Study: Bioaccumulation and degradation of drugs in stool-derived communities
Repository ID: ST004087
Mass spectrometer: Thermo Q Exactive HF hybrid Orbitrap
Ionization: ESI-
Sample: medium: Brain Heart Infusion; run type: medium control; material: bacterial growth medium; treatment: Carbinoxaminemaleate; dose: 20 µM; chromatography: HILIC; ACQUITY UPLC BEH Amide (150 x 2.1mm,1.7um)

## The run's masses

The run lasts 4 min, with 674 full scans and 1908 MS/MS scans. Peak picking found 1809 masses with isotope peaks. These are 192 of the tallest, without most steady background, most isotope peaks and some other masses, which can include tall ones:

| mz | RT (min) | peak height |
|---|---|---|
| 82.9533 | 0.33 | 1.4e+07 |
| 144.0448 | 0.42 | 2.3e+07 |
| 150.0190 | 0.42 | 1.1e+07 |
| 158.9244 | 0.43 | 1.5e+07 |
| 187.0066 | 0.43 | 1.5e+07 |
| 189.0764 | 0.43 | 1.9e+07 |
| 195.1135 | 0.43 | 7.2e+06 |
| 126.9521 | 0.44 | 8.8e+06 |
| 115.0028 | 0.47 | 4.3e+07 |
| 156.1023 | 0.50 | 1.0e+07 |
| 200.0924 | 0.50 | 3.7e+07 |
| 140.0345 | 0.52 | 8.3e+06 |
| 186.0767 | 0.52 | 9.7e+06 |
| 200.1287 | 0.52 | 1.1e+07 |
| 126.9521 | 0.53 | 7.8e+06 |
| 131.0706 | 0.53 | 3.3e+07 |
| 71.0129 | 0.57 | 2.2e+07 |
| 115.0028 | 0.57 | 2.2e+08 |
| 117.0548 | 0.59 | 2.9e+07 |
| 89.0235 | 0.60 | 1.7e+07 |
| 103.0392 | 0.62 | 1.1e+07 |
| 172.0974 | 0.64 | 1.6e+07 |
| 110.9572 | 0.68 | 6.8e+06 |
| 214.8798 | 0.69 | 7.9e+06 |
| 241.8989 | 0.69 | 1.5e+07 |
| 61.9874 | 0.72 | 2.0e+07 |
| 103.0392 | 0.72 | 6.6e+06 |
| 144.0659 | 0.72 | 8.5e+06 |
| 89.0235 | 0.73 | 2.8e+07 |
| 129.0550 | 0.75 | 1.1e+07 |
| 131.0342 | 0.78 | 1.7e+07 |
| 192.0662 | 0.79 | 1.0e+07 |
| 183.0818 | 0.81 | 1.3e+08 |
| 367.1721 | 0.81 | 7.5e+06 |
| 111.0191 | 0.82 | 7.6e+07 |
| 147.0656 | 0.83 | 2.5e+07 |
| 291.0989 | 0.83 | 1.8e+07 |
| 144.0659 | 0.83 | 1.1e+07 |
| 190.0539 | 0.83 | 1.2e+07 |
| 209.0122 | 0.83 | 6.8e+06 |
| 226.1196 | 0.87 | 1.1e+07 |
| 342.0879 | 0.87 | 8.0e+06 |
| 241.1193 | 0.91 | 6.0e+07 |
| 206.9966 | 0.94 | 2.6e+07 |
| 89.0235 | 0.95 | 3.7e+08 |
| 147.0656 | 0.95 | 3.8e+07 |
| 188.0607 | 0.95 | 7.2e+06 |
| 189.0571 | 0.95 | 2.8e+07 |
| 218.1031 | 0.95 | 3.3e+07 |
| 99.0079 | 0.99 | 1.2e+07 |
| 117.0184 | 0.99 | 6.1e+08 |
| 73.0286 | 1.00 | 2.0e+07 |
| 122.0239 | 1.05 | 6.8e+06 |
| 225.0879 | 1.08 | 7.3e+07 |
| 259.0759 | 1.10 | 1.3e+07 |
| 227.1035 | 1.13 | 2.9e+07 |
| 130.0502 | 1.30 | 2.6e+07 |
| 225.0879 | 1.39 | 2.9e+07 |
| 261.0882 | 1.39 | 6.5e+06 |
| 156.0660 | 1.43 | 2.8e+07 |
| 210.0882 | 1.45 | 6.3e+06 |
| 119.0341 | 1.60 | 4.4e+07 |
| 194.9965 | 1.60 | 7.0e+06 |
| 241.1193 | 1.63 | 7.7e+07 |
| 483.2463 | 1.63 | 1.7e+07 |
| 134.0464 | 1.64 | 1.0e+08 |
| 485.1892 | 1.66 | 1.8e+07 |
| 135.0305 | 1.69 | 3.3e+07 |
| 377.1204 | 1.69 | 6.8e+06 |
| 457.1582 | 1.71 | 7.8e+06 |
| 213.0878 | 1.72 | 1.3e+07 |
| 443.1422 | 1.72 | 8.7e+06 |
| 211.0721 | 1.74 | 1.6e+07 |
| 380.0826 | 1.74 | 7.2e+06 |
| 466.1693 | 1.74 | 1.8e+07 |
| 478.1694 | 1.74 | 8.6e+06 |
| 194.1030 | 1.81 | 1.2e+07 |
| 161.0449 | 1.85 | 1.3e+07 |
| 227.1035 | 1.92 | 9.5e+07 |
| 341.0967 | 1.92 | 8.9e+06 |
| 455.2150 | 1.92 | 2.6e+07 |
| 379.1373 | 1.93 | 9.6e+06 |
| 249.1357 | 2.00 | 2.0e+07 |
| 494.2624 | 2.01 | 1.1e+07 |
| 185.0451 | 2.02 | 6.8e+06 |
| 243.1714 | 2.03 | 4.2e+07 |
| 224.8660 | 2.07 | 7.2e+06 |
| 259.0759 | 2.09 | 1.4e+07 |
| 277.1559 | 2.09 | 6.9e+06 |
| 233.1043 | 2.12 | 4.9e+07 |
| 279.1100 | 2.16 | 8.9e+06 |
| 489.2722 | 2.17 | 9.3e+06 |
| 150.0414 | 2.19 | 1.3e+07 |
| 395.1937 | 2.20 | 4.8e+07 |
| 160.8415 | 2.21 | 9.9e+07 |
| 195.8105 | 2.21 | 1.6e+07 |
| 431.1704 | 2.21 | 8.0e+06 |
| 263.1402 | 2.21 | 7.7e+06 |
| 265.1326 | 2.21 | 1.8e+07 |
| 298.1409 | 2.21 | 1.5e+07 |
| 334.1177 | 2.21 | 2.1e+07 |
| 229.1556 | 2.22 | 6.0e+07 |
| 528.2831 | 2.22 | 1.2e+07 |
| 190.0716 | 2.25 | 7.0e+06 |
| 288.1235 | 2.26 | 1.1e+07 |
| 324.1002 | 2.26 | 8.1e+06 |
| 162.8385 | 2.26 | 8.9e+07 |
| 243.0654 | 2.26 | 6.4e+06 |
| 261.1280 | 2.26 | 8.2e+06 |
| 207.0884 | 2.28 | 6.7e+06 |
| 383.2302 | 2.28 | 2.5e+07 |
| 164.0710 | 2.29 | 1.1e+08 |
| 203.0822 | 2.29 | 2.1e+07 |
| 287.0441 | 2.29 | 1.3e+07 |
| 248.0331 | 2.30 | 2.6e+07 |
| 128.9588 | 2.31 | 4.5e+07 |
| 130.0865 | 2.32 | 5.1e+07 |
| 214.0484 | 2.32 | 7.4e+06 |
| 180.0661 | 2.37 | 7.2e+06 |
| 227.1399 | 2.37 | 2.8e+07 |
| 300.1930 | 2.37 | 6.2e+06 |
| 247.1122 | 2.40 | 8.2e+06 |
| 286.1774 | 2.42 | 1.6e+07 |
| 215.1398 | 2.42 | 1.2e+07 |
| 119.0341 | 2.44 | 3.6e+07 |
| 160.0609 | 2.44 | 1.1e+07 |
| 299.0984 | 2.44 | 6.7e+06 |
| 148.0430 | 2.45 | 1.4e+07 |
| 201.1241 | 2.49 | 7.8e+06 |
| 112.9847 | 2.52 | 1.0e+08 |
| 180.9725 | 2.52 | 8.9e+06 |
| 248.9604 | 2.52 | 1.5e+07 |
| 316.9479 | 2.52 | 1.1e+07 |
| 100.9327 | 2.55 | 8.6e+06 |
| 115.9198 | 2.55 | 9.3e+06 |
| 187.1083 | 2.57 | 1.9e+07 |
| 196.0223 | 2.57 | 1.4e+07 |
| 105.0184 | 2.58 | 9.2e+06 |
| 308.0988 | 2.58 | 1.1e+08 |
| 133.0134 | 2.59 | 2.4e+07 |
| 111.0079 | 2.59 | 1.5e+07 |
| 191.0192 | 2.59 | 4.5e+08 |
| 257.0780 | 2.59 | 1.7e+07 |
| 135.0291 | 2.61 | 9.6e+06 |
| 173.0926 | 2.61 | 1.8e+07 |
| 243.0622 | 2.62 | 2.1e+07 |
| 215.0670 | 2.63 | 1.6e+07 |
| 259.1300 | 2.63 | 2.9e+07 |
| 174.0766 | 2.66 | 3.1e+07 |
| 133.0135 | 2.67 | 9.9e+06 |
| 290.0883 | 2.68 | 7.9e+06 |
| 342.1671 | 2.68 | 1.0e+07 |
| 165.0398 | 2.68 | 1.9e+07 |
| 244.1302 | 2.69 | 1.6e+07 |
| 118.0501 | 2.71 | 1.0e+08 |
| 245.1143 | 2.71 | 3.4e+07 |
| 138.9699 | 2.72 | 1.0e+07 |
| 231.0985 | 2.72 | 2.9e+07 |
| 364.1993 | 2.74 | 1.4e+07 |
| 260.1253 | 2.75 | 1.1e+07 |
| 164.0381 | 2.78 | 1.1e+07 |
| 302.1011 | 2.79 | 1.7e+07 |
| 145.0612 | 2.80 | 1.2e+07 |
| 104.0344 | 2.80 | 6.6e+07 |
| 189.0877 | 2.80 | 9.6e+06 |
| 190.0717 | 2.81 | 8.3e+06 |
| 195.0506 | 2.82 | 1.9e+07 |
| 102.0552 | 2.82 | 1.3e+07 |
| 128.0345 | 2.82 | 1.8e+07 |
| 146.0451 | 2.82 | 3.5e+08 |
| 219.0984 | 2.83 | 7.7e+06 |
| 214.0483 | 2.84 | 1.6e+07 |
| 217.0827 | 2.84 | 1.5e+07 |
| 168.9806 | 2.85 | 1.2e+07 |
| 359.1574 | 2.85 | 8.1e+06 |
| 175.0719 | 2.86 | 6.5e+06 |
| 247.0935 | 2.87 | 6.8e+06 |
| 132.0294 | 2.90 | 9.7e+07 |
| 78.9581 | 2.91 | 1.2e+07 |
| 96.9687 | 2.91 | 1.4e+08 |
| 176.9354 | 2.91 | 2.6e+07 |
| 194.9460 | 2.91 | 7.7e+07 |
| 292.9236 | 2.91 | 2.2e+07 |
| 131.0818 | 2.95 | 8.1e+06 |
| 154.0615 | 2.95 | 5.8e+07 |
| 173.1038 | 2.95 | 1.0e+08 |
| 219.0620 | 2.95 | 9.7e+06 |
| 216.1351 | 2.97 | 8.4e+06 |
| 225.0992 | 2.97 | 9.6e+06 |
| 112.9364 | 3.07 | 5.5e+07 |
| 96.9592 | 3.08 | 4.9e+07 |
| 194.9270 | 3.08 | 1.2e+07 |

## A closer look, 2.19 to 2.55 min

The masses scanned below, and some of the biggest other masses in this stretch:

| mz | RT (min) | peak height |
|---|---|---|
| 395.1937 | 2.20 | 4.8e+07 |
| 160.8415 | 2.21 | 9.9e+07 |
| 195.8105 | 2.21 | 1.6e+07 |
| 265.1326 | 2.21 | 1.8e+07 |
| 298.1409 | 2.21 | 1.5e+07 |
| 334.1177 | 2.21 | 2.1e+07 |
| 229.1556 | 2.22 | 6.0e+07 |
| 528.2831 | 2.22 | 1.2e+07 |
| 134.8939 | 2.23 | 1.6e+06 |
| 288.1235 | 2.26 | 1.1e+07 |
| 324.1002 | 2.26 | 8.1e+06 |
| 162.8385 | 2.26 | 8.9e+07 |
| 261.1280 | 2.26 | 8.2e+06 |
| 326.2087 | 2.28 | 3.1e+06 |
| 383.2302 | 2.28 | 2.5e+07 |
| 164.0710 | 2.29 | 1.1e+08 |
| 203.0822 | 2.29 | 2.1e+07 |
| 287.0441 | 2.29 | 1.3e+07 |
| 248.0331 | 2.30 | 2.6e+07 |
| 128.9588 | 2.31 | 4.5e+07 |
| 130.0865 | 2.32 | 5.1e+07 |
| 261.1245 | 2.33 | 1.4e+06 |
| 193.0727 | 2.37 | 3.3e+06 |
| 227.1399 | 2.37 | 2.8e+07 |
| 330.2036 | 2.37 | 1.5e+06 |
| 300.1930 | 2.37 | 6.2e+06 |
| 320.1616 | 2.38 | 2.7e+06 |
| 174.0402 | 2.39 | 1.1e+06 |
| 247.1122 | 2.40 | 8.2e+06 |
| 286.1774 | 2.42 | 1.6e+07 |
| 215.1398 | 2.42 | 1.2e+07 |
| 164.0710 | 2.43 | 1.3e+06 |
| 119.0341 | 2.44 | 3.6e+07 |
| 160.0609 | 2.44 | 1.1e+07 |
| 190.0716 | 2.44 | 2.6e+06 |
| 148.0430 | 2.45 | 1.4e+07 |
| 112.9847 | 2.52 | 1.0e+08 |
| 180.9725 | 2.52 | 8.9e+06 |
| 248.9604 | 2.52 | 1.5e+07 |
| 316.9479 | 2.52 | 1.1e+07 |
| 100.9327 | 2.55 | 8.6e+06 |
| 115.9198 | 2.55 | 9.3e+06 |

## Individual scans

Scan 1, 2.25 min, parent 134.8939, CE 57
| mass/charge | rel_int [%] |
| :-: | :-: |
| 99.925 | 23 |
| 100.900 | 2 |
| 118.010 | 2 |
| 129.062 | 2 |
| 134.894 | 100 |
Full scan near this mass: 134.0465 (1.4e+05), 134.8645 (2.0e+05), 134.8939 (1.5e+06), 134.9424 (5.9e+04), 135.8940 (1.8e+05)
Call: Likely inorganic or metal-containing ion. Estimated probability 0.65.

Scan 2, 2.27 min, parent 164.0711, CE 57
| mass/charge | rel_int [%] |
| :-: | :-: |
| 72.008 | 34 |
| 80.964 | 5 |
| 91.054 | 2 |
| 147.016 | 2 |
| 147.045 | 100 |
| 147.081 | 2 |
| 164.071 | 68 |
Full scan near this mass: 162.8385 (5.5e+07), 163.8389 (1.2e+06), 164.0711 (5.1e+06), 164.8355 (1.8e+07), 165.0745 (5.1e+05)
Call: The ion is C9H10NO2-. Estimated probability 1.00. Likely class: Carboxylic acids and derivatives.
Assigned peaks:
  m/z 164.071 C9H10NO2- precursor
  m/z 147.045 C9H7O2- loss of NH3
  m/z 72.008 C2H2NO2- loss of C7H8

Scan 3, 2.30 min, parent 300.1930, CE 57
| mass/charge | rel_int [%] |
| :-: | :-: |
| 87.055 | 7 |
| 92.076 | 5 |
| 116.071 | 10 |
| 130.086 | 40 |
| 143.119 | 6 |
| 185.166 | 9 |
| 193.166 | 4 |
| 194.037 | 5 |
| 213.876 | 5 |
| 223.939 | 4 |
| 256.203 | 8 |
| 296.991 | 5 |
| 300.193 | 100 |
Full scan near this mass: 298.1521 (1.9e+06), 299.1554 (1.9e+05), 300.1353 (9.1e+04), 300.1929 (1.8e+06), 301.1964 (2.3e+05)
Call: Likely formula C14H27N3O4 ([M-H]-, ion C14H26N3O4-). Estimated probability 0.96.
Candidates for C14H27N3O4 [M-H]-, with the chance of each:
  Ala-Val-Leu, CC(C)CC(NC(=O)C(NC(=O)C(C)N)C(C)C)C(=O)O, p=0.23
  Ala-Val-Ile, CCC(C)C(NC(=O)C(NC(=O)C(C)N)C(C)C)C(=O)O, p=0.17
  none of these, p=0.60
Assigned peaks:
  m/z 300.193 C14H26N3O4- precursor
  m/z 256.203 C13H26N3O2- loss of CO2
  m/z 143.119 C7H15N2O- loss of C7H11NO3
  m/z 130.086 C6H12NO2- loss of C8H14N2O2
  m/z 116.071 C5H10NO2- loss of C9H16N2O2
  m/z 87.055 C3H7N2O-

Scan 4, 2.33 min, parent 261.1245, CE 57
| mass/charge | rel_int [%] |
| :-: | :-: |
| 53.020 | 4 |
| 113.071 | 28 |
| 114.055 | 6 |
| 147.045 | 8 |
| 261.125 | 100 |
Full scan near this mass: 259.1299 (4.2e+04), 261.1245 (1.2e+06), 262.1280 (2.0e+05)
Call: The ion is C14H17N2O3-. Estimated probability 0.99. Likely class: Carboxylic acids and derivatives.
Assigned peaks:
  m/z 261.125 C14H17N2O3- precursor
  m/z 147.045 C9H7O2- loss of C5H10N2O
  m/z 114.055 C5H8NO2- loss of C9H9NO
  m/z 113.071 C5H9N2O- loss of C9H8O2

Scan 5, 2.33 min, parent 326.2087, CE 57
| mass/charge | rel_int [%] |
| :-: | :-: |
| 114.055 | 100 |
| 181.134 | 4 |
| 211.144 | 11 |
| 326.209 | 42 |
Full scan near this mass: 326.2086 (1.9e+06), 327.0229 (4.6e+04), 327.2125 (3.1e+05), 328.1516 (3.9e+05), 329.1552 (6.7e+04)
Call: Likely formula C16H29N3O4 ([M-H]-, ion C16H28N3O4-). Estimated probability 0.99. Likely class: Carboxylic acids and derivatives.
Assigned peaks:
  m/z 326.209 C16H28N3O4- precursor
  m/z 211.144 C11H19N2O2- loss of C5H9NO2
  m/z 114.055 C5H8NO2-

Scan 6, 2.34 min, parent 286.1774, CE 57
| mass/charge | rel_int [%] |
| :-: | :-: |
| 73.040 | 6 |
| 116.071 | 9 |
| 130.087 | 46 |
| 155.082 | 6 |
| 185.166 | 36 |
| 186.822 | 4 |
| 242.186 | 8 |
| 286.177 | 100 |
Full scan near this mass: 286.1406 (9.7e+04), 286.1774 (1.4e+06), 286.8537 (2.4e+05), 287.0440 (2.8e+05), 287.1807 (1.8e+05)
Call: Likely formula C13H25N3O4 ([M-H]-, ion C13H24N3O4-). Estimated probability 1.00.
Candidates for C13H25N3O4 [M-H]-, with the chance of each:
  Gly-Val-Leu, CC(C)CC(NC(=O)C(NC(=O)CN)C(C)C)C(=O)O, p=0.05
  Gly-Val-Ile, CCC(C)C(NC(=O)C(NC(=O)CN)C(C)C)C(=O)O, p=0.05
  none of these, p=0.90
Assigned peaks:
  m/z 286.177 C13H24N3O4- precursor
  m/z 242.186 C12H24N3O2- loss of CO2
  m/z 185.166 C10H21N2O- loss of C3H3NO3
  m/z 155.082 C7H11N2O2- loss of C6H13NO2
  m/z 130.087 C6H12NO2- loss of C7H12N2O2
  m/z 116.071 C5H10NO2- loss of C8H14N2O2
  m/z 73.040 C2H5N2O-

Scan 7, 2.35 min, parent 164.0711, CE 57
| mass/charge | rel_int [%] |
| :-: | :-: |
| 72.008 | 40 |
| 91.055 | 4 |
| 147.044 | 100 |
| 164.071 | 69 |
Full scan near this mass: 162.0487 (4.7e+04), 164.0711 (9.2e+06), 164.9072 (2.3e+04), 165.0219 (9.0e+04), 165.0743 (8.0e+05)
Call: [M-H]- of C9H11NO2: Phenylalanine, NC(Cc1ccccc1)C(=O)O. Estimated probability 0.97. Likely class: Carboxylic acids and derivatives.
Candidates for C9H11NO2 [M-H]-, with the chance of each:
  Phenylalanine, NC(Cc1ccccc1)C(=O)O, p=0.97
  none of these, p=0.03
Assigned peaks:
  m/z 164.071 C9H10NO2- precursor
  m/z 147.044 C9H7O2- loss of NH3
  m/z 91.055 C7H7- (*Cc1ccccc1)
  m/z 72.008 C2H2NO2- loss of C7H8

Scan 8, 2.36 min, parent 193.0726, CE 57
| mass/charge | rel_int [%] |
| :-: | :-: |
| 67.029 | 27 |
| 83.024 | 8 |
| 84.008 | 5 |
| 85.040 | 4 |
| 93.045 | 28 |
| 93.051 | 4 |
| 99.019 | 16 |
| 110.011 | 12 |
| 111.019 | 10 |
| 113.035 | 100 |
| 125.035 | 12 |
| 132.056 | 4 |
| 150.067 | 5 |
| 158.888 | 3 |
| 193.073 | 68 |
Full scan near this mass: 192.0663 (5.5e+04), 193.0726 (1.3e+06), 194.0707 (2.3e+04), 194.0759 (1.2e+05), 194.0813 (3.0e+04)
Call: The ion is C8H9N4O2-. Estimated probability 1.00. Likely class: Carboxylic acids and derivatives.
Assigned peaks:
  m/z 193.073 C8H9N4O2- precursor
  m/z 150.067 C7H8N3O- loss of HNCO
  m/z 125.035 C5H5N2O2- loss of C3H4N2
  m/z 113.035 C4H5N2O2- loss of C4H4N2
  m/z 111.019 C4H3N2O2- loss of C4H6N2
  m/z 99.019 C3H3N2O2- loss of C5H6N2
  m/z 93.045 C5H5N2- loss of C3H4N2O2
  m/z 85.040 C3H5N2O- loss of C5H4N2O
  m/z 84.008 C3H2NO2- loss of C5H7N3
  m/z 83.024 C3H3N2O- loss of C5H6N2O
  m/z 67.029 C3H3N2- loss of C5H6N2O2

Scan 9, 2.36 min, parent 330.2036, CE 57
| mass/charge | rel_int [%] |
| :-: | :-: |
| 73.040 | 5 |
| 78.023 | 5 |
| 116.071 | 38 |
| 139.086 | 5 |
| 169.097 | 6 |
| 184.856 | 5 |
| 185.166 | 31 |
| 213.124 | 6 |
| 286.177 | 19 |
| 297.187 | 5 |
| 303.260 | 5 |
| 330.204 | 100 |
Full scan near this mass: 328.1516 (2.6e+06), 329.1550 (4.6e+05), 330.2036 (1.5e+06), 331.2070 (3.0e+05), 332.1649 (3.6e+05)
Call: Likely formula C15H29N3O5 ([M-H]-, ion C15H28N3O5-). Estimated probability 0.95.
Candidates for C15H29N3O5 [M-H]-, with the chance of each:
  Thr-Leu-Val, CC(C)CC(NC(=O)C(N)C(C)O)C(=O)NC(C(=O)O)C(C)C, p=0.14
  Thr-Ile-Val, CCC(C)C(NC(=O)C(N)C(C)O)C(=O)NC(C(=O)O)C(C)C, p=0.13
  none of these, p=0.73
Assigned peaks:
  m/z 330.204 C15H28N3O5- precursor
  m/z 286.177 C13H24N3O4- loss of C2H4O
  m/z 213.124 C10H17N2O3- loss of C5H11NO2
  m/z 185.166 C10H21N2O- loss of C5H7NO4
  m/z 169.097 C8H13N2O2- loss of C7H15NO3
  m/z 139.086 C7H11N2O- loss of C8H17NO4
  m/z 116.071 C5H10NO2-
  m/z 73.040 C2H5N2O-

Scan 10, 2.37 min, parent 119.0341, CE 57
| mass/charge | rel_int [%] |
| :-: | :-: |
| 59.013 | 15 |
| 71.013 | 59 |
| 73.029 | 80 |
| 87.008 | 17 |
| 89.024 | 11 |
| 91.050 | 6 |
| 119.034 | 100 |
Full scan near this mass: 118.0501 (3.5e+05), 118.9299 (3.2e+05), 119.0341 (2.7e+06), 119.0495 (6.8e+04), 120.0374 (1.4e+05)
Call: The ion is C4H7O4-. Estimated probability 0.92.
Assigned peaks:
  m/z 119.034 C4H7O4- precursor
  m/z 89.024 C3H5O3- loss of CH2O
  m/z 87.008 C3H3O3- loss of CH4O
  m/z 73.029 C3H5O2- loss of CH2O2
  m/z 71.013 C3H3O2- loss of CH4O2
  m/z 59.013 C2H3O2- loss of C2H4O2

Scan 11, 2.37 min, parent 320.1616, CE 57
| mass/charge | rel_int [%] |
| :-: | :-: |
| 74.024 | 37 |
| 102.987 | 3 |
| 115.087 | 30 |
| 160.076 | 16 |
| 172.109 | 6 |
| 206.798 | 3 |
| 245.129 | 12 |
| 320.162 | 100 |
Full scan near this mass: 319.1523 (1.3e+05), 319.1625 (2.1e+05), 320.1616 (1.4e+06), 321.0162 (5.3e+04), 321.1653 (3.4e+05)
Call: The ion is C16H22N3O4-. Estimated probability 1.00. Likely class: Polypeptides.
Assigned peaks:
  m/z 320.162 C16H22N3O4- precursor
  m/z 245.129 C14H17N2O2- loss of C2H5NO2
  m/z 172.109 C7H14N3O2- loss of C9H8O2
  m/z 160.076 C10H10NO- loss of C6H12N2O3
  m/z 115.087 C5H11N2O-
  m/z 74.024 C2H4NO2-

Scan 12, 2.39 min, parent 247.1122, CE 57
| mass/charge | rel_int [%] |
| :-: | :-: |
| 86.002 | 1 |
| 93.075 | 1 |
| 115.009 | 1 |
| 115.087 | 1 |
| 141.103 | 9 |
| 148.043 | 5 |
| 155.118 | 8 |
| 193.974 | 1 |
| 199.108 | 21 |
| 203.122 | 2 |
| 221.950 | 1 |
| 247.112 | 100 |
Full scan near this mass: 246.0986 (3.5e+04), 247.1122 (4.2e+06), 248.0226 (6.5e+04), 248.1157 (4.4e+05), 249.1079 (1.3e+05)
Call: The ion is C10H19N2O3S-. Estimated probability 1.00. Likely class: Carboxylic acids and derivatives.
Assigned peaks:
  m/z 247.112 C10H19N2O3S- precursor
  m/z 203.122 C9H19N2OS- loss of CO2
  m/z 199.108 C9H15N2O3- loss of CH4S
  m/z 155.118 C8H15N2O- loss of C2H4O2S
  m/z 148.043 C5H10NO2S- loss of C5H9NO
  m/z 141.103 C7H13N2O- loss of C3H6O2S
  m/z 115.087 C5H11N2O- loss of C5H8O2S

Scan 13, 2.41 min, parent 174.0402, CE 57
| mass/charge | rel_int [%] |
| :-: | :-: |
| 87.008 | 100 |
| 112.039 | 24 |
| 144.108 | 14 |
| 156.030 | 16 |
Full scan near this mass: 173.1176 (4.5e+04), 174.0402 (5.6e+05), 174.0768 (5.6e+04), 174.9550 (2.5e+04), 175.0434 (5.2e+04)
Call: The ion is C6H8NO5-. Estimated probability 1.00.
Assigned peaks:
  m/z 156.030 C6H6NO4- loss of H2O
  m/z 112.039 C5H6NO2- loss of CH2O3
  m/z 87.008 C3H3O3- loss of C3H5NO2

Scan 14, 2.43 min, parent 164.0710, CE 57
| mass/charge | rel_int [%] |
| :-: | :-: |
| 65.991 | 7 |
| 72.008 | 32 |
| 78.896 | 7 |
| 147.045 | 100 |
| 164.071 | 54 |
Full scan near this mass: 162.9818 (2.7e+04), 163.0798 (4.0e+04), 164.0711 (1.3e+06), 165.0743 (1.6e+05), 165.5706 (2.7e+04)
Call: Likely formula C9H11NO2 ([M-H]-, ion C9H10NO2-). Estimated probability 0.98.
Candidates for C9H11NO2 [M-H]-, with the chance of each:
  Phenylalanine, NC(Cc1ccccc1)C(=O)O, p=0.41
  none of these, p=0.59
Assigned peaks:
  m/z 164.071 C9H10NO2- precursor
  m/z 147.045 C9H7O2- loss of NH3
  m/z 72.008 C2H2NO2- loss of C7H8

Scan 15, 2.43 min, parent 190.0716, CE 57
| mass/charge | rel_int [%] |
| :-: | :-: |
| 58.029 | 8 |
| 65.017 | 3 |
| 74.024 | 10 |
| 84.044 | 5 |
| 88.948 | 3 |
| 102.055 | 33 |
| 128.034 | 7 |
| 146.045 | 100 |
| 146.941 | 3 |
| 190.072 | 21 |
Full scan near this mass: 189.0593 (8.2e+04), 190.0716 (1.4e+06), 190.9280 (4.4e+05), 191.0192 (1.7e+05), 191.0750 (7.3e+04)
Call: The ion is C7H12NO5-. Estimated probability 1.00. Likely class: Carboxylic acids and derivatives.
Assigned peaks:
  m/z 190.072 C7H12NO5- precursor
  m/z 146.045 C5H8NO4- loss of C2H4O
  m/z 128.034 C5H6NO3- loss of C2H6O2
  m/z 102.055 C4H8NO2- loss of C3H4O3
  m/z 84.044 C4H6NO- loss of C3H6O4
  m/z 74.024 C2H4NO2- loss of C5H8O3
  m/z 58.029 C2H4NO- loss of C5H8O4

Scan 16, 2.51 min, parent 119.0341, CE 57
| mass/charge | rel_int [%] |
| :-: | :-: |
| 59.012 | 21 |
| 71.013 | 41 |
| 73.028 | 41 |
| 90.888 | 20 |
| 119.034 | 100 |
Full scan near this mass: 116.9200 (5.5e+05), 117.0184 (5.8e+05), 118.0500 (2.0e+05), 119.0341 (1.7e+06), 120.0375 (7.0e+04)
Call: The ion is C4H7O4-. Estimated probability 1.00.
Assigned peaks:
  m/z 119.034 C4H7O4- precursor
  m/z 73.028 C3H5O2- loss of CH2O2
  m/z 71.013 C3H3O2- loss of CH4O2
  m/z 59.012 C2H3O2- loss of C2H4O2

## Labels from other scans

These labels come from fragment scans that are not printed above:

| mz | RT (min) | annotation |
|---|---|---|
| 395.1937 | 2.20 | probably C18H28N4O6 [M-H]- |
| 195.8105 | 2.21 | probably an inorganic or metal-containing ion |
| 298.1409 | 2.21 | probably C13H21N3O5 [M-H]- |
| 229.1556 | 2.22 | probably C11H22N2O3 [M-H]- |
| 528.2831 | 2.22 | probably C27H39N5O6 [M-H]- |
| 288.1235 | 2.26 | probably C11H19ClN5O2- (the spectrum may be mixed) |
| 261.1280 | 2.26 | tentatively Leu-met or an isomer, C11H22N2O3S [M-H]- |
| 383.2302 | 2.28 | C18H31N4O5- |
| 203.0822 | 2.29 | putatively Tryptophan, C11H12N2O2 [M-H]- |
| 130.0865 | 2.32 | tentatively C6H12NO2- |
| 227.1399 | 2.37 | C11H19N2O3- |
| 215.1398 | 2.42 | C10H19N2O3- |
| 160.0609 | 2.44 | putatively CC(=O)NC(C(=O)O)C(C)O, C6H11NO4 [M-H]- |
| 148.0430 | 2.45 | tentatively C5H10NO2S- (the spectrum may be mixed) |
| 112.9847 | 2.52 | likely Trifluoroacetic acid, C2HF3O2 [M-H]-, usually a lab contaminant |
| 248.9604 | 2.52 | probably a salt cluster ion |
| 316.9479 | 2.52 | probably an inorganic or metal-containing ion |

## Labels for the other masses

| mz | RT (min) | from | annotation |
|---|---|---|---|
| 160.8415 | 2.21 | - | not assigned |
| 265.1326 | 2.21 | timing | probably [M+Cl]- of the molecule that gives 229.1556 (C11H22N2O3) |
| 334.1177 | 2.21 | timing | probably [M+Cl]- of the molecule that gives 298.1409 (C13H21N3O5) |
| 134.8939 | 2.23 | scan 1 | probably an inorganic or metal-containing ion |
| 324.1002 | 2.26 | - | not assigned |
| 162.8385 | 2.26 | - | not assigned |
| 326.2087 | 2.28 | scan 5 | probably C16H29N3O4 [M-H]- |
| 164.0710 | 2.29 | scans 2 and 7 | Phenylalanine, C9H11NO2 [M-H]- |
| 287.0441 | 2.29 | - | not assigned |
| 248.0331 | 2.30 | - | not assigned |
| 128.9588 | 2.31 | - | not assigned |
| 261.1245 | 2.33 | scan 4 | C14H17N2O3- |
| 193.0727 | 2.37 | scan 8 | C8H9N4O2- |
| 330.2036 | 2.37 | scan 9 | probably C15H29N3O5 [M-H]- |
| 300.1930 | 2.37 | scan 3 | probably C14H27N3O4 [M-H]- |
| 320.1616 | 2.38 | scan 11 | C16H22N3O4- |
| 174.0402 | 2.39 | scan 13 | C6H8NO5- |
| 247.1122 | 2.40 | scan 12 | C10H19N2O3S- |
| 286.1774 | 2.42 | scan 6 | probably C13H25N3O4 [M-H]- |
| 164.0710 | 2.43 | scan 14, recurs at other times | probably C9H11NO2 [M-H]- (perhaps background, or a peak's tail) |
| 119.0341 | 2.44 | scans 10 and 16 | C4H7O4- |
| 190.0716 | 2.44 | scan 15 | C7H12NO5- |
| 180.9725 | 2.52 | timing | probably [M-H+HCOONa]- of the molecule that gives 112.9847 (likely Trifluoroacetic acid), usually a lab contaminant |
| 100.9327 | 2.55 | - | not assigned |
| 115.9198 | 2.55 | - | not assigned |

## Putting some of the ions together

- At 2.21 min, 2 masses probably come from one molecule, C13H21N3O5: 298.1409 [M-H]- and 334.1177 [M+Cl]-.
- At 2.22 min, 2 masses probably come from one molecule, C11H22N2O3: 229.1556 [M-H]- and 265.1326 [M+Cl]-.
- At 2.52 min, 2 masses probably come from one molecule, likely Trifluoroacetic acid (C2HF3O2), usually a lab contaminant: 112.9847 [M-H]- and 180.9725 [M-H+HCOONa]-.